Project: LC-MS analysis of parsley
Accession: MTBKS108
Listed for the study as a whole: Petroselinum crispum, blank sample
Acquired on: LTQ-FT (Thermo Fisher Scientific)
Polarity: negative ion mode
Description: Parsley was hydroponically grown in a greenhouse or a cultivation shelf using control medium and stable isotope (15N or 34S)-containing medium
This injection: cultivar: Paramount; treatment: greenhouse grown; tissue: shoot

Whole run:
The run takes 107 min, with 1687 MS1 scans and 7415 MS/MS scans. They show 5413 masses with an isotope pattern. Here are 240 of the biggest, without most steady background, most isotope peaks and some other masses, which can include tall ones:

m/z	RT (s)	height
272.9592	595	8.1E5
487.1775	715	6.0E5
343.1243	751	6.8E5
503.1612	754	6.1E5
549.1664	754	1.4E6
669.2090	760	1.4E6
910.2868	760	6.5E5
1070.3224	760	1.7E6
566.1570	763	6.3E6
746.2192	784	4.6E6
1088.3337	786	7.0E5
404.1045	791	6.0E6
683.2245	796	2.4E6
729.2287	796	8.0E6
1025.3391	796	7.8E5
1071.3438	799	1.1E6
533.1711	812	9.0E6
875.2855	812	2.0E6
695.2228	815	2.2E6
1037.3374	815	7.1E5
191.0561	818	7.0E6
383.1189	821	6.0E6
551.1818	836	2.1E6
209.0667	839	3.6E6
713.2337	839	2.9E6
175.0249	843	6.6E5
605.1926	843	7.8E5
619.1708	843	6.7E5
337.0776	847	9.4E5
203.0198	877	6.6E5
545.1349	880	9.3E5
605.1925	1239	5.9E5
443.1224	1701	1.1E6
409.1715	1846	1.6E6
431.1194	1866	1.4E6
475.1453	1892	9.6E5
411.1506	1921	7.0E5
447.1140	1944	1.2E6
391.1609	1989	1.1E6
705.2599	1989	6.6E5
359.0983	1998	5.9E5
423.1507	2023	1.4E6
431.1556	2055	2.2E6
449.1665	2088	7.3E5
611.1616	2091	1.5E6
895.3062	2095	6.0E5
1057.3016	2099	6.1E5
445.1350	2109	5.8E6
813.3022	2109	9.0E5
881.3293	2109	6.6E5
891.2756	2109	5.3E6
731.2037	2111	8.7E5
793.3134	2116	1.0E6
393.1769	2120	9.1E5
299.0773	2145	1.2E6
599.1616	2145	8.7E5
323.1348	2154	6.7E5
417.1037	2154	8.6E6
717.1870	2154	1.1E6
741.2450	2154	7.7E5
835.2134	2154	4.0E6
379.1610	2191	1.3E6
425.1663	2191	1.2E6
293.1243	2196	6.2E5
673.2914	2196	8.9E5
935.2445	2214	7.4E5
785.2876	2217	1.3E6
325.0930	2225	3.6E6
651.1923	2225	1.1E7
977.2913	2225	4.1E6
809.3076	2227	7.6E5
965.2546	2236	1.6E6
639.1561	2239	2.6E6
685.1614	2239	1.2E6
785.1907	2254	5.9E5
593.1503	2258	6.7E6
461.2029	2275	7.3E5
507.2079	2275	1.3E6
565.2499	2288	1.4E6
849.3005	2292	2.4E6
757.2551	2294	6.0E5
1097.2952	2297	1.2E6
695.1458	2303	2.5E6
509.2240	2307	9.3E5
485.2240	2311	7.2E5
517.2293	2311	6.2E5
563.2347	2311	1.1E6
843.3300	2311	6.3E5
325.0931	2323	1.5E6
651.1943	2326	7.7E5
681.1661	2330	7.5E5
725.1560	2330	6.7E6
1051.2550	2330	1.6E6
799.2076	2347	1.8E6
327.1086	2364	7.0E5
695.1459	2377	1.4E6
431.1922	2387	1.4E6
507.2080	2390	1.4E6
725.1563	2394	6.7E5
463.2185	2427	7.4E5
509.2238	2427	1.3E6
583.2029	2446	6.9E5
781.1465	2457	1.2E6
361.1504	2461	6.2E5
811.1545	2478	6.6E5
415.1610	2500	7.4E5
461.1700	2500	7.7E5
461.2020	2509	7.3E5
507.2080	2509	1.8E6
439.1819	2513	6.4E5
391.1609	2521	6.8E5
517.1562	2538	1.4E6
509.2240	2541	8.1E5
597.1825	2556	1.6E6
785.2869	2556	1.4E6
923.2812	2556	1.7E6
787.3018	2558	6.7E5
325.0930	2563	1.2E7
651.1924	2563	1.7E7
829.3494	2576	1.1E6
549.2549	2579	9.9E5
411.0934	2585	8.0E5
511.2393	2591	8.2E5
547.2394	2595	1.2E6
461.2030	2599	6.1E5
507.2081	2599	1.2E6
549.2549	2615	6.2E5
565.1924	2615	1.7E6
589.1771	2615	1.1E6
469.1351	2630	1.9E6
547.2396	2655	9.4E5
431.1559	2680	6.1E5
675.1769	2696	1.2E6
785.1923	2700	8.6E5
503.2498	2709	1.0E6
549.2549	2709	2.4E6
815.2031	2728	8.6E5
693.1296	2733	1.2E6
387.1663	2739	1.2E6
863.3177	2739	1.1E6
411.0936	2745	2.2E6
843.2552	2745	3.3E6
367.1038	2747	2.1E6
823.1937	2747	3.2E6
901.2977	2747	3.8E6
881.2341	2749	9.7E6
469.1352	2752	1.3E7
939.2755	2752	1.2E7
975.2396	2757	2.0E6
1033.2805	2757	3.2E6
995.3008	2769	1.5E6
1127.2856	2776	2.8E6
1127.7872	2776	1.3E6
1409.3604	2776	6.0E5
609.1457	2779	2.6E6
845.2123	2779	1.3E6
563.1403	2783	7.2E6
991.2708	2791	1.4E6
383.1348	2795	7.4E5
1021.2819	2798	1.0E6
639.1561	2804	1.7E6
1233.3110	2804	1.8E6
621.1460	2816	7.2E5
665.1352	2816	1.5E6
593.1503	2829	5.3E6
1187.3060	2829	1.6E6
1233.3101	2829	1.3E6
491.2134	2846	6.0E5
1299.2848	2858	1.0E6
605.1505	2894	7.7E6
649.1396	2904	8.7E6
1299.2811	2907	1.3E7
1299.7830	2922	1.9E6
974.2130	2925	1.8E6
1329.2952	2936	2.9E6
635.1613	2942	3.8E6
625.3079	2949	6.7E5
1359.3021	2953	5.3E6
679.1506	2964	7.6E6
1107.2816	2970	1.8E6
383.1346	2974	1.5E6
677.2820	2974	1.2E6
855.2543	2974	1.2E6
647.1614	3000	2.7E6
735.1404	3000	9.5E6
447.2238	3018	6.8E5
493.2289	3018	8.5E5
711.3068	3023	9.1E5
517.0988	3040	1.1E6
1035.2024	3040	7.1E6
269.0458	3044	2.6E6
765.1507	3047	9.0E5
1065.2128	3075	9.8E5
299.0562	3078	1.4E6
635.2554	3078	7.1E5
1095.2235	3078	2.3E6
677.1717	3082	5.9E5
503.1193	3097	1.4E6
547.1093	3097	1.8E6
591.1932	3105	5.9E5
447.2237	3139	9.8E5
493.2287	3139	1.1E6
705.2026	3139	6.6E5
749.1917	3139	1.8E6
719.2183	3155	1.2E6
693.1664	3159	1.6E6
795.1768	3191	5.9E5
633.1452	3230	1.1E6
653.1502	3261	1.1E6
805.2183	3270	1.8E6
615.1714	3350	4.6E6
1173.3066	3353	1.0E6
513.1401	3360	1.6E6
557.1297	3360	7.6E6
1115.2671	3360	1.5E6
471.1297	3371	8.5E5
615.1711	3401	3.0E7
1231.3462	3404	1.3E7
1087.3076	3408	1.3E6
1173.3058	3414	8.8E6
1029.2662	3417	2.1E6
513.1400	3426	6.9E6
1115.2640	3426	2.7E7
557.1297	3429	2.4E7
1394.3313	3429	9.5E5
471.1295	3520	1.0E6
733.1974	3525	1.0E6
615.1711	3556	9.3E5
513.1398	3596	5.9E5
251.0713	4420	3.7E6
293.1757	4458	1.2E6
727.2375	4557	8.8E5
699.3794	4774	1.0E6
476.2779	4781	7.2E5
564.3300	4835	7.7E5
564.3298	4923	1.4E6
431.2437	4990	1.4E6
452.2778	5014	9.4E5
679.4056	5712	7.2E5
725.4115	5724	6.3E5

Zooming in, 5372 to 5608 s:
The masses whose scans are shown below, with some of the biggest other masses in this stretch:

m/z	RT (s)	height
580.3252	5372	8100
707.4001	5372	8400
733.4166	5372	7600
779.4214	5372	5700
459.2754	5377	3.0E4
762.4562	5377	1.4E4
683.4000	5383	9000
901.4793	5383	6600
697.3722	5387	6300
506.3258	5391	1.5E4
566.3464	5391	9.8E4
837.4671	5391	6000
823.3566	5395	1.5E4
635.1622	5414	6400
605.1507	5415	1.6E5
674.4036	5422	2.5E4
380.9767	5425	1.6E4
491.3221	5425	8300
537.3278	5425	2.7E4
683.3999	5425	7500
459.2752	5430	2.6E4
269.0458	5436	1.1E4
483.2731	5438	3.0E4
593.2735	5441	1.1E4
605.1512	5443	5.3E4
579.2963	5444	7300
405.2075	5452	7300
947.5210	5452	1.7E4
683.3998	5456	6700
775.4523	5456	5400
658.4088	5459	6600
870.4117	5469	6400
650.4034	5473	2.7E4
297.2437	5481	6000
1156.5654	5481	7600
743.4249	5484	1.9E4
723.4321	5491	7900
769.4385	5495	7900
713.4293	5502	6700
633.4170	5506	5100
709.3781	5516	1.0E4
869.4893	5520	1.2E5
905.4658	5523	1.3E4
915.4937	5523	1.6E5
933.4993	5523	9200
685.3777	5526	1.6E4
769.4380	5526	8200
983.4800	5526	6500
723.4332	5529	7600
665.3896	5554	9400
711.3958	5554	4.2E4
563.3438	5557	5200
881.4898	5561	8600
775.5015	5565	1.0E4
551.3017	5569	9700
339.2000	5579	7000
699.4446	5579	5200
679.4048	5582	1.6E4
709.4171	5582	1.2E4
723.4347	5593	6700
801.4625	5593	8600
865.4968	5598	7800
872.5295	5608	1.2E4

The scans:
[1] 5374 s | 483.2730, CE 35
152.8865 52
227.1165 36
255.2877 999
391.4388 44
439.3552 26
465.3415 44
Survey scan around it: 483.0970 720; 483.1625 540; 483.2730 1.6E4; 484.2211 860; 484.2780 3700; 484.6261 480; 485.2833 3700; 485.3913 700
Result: Tentative composition C22H44O9P-. Much of the strong signal is not assigned to this ion.

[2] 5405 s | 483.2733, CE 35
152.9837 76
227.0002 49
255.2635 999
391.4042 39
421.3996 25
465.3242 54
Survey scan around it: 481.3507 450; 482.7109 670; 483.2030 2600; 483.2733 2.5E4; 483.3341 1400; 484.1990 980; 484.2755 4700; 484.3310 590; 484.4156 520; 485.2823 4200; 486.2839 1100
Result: Tentative composition C22H44O9P-. This scan alone may not settle the call. Much of the strong signal is not assigned to this ion.

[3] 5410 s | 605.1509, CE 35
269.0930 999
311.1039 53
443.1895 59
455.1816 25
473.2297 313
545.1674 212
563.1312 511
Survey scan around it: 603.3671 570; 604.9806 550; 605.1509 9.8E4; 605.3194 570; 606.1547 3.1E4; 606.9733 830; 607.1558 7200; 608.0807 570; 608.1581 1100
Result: Tentative composition C28H29O15-. This scan alone may not settle the call. Much of the strong signal is not assigned to this ion.

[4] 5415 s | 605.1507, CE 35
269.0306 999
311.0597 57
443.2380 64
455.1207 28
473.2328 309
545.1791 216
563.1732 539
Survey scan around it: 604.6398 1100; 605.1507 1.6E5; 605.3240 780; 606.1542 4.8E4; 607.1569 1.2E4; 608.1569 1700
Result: Tentative composition C28H29O15-. Much of the strong signal is not assigned to this ion.

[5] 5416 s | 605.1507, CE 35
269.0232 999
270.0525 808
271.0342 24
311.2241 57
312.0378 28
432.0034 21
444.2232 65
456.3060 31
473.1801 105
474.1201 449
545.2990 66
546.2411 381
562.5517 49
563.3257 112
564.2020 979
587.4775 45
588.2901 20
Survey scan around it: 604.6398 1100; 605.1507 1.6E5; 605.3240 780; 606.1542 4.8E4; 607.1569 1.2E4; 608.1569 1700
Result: Tentative composition C28H29O15-. This scan alone may not settle the call.

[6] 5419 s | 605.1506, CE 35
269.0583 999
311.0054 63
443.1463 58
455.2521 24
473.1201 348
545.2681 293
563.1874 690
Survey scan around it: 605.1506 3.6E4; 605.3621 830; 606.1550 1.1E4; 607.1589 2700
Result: Tentative composition C28H29O15-. This scan alone may not settle the call.

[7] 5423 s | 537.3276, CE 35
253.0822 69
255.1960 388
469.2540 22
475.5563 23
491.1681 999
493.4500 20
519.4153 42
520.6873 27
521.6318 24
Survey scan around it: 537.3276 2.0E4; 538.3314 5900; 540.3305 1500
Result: Tentative composition C26H49O11-. Much of the strong signal is not assigned to this ion.

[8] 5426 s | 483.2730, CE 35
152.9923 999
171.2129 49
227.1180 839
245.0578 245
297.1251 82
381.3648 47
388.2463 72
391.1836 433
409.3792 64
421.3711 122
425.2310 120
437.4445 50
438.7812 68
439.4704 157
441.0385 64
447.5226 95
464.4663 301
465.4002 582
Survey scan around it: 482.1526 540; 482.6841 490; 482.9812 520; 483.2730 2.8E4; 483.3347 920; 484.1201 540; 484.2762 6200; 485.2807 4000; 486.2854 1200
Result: Tentative composition C22H44O9P-. Much of the strong signal is not assigned to this ion.

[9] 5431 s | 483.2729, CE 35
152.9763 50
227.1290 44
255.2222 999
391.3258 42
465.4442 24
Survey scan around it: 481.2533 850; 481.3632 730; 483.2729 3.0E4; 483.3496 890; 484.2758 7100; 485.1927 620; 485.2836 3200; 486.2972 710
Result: Tentative composition C22H44O9P-. This scan alone may not settle the call.

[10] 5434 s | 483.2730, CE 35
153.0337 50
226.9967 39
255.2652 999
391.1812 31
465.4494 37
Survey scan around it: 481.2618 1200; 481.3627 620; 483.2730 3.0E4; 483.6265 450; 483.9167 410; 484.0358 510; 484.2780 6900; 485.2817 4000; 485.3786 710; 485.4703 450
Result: Tentative composition C22H44O9P-. This scan alone may not settle the call. Much of the strong signal is not assigned to this ion.

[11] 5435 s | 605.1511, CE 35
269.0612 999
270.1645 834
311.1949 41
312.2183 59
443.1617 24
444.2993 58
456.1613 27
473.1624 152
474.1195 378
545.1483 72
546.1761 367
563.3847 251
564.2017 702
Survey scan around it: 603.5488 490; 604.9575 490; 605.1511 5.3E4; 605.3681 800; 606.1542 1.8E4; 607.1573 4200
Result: Tentative composition C28H29O15-. This scan alone may not settle the call.

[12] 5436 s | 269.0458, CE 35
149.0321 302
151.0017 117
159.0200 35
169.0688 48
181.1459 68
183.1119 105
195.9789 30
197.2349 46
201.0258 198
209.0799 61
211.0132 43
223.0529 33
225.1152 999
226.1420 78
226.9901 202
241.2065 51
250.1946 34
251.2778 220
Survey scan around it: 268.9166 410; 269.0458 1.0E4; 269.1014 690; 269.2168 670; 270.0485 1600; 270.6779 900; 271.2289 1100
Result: Tentative composition C15H9O5-. Much of the strong signal is not assigned to this ion.

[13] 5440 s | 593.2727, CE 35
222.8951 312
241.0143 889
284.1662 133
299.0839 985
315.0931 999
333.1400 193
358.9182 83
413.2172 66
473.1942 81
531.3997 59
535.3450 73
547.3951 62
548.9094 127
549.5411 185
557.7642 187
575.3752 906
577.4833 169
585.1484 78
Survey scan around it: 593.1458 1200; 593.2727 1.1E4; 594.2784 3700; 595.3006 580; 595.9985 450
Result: Tentative composition C27H46O12P-.

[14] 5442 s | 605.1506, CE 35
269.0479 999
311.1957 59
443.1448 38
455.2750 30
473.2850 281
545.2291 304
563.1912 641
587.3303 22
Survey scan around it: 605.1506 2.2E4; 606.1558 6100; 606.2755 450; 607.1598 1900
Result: Tentative composition C28H29O15-. This scan alone may not settle the call. Much of the strong signal is not assigned to this ion.

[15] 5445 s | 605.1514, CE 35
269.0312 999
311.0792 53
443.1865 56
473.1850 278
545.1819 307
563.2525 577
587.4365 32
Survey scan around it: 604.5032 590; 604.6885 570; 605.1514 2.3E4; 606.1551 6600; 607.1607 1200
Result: Tentative composition C28H29O15-. This scan alone may not settle the call.

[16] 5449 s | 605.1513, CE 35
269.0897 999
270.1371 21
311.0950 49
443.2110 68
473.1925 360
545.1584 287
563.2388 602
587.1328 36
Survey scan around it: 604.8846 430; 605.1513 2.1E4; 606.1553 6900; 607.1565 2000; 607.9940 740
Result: Tentative composition C28H29O15-. This scan alone may not settle the call. Much of the strong signal is not assigned to this ion.

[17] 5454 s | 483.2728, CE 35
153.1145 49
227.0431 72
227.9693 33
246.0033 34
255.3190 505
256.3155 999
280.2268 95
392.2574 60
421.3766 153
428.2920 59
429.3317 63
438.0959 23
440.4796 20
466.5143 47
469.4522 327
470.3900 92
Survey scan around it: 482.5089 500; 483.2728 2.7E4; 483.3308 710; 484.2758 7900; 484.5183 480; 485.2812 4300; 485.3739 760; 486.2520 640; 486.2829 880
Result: Tentative composition C22H44O9P-. This scan alone may not settle the call. Much of the strong signal is not assigned to this ion.

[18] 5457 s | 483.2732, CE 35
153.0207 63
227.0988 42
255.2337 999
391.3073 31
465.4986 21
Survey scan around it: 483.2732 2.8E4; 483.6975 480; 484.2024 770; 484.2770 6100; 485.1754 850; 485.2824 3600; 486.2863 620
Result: A weak lead: LPG 16:0, C22H45O9P, [M-H]-. This scan alone may not settle the call.

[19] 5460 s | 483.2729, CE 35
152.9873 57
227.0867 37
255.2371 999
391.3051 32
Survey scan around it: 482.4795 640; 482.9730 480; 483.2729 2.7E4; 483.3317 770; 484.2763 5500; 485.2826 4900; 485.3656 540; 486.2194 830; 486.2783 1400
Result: Tentative composition C22H44O9P-. Much of the strong signal is not assigned to this ion.

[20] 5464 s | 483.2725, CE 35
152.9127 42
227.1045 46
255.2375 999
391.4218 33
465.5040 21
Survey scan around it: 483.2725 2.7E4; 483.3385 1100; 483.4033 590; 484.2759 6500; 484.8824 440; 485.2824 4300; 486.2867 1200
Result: Tentative composition C22H44O9P-. Much of the strong signal is not assigned to this ion.

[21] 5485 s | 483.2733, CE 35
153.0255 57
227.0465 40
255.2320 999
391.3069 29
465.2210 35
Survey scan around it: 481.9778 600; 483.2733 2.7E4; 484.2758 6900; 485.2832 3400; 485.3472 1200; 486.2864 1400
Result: Likely the lipid LPG 16:0 (C22H45O9P, [M-H]-).

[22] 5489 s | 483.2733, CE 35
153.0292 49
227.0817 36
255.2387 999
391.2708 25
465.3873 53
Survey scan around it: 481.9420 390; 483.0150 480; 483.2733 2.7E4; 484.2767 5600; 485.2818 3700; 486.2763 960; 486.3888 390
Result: Tentative composition C22H44O9P-. Much of the strong signal is not assigned to this ion.

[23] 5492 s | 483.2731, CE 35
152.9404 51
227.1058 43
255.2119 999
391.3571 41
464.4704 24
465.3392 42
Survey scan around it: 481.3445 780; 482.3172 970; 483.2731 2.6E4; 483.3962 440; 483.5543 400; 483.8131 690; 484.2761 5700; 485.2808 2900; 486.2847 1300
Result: A weak lead: LPG 16:0, C22H45O9P, [M-H]-. This scan alone may not settle the call.

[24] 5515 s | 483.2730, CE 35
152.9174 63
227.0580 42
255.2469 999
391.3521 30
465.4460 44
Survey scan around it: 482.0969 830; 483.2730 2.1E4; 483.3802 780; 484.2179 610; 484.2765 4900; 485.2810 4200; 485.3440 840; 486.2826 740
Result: Tentative composition C22H44O9P-. This scan alone may not settle the call. Much of the strong signal is not assigned to this ion.

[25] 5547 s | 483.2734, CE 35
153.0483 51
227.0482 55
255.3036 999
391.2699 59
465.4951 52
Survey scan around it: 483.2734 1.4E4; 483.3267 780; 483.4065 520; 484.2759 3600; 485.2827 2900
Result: Tentative composition C22H44O9P-.

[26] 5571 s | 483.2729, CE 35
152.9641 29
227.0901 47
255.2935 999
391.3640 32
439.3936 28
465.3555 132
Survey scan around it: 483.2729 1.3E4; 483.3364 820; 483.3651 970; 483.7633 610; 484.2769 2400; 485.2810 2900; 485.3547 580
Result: Tentative composition C22H44O9P-. This scan alone may not settle the call. Much of the strong signal is not assigned to this ion.

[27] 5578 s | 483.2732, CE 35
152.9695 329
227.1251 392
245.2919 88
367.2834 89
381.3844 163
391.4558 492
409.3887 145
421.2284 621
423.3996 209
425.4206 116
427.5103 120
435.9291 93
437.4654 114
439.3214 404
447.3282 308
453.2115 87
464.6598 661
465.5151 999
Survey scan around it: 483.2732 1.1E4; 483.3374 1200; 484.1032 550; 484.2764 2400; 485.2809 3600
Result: Tentative composition C22H44O9P-. This scan alone may not settle the call. Much of the strong signal is not assigned to this ion.

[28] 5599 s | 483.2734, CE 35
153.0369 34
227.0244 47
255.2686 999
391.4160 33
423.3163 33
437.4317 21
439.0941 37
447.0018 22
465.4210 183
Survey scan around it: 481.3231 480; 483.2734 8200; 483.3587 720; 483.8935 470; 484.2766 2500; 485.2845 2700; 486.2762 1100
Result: A weak lead: LPG 16:0, C22H45O9P, [M-H]-. This scan alone may not settle the call.

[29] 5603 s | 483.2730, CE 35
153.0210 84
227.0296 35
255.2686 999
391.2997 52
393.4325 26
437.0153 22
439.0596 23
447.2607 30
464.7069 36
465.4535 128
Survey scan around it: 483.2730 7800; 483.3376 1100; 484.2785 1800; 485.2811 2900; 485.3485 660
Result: A weak lead: LPG 16:0, C22H45O9P, [M-H]-. This scan alone may not settle the call.

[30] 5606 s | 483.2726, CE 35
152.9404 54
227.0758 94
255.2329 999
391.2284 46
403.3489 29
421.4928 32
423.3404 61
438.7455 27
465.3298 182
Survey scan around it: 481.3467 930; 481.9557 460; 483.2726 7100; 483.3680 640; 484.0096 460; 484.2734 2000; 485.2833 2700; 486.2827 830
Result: A weak lead: LPG 16:0, C22H45O9P, [M-H]-.

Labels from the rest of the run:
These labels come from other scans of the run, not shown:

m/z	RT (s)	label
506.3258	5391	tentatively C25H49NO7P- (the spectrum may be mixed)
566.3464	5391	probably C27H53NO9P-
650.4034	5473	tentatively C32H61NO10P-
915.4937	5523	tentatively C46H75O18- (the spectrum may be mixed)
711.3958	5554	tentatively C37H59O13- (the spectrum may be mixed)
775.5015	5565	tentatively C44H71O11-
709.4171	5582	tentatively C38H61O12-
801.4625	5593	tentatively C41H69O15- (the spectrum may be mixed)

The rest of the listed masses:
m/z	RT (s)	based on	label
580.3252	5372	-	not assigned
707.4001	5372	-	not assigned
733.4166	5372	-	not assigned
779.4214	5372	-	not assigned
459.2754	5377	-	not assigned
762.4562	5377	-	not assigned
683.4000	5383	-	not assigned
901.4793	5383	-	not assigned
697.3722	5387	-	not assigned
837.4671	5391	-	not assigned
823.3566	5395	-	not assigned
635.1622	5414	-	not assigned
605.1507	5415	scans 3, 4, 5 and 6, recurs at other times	tentatively C28H29O15- (the spectrum may be mixed) (perhaps background, or a peak's tail)
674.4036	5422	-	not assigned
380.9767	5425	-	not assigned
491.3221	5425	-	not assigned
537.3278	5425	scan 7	tentatively C26H49O11- (the spectrum may be mixed)
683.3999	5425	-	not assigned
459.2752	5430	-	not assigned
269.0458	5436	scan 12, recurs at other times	tentatively C15H9O5- (the spectrum may be mixed) (perhaps background, or a peak's tail)
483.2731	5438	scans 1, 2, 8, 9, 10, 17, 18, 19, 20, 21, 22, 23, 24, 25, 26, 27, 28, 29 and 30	likely LPG 16:0, C22H45O9P [M-H]-
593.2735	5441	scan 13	tentatively C27H46O12P-
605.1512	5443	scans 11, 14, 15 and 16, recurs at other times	tentatively C28H29O15- (perhaps background, or a peak's tail)
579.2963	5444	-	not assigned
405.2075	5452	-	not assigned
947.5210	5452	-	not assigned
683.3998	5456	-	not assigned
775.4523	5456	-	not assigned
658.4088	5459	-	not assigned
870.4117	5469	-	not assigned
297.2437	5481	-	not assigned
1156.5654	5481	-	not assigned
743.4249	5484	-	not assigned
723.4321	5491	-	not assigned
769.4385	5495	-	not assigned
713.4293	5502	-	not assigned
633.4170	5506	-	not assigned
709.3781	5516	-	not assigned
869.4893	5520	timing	probably [M-H]- of the molecule that gives 915.4937 (tentatively C45H74O16)
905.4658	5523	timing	probably [M+Cl]- of the molecule that gives 915.4937 (tentatively C45H74O16)
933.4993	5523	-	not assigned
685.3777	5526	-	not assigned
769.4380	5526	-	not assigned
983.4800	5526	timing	probably [M+HCOO+HCOONa]- of the molecule that gives 915.4937 (tentatively C45H74O16)
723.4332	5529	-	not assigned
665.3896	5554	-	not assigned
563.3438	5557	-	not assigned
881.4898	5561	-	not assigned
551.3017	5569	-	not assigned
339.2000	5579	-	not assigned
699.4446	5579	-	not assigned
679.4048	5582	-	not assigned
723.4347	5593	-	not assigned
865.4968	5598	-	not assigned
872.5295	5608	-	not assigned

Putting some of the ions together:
- At 5523 s, 4 masses probably come from one molecule, C45H74O16: 915.4937 [M+HCOO]-, 869.4893 [M-H]-, 905.4658 [M+Cl]- and 983.4800 [M+HCOO+HCOONa]-.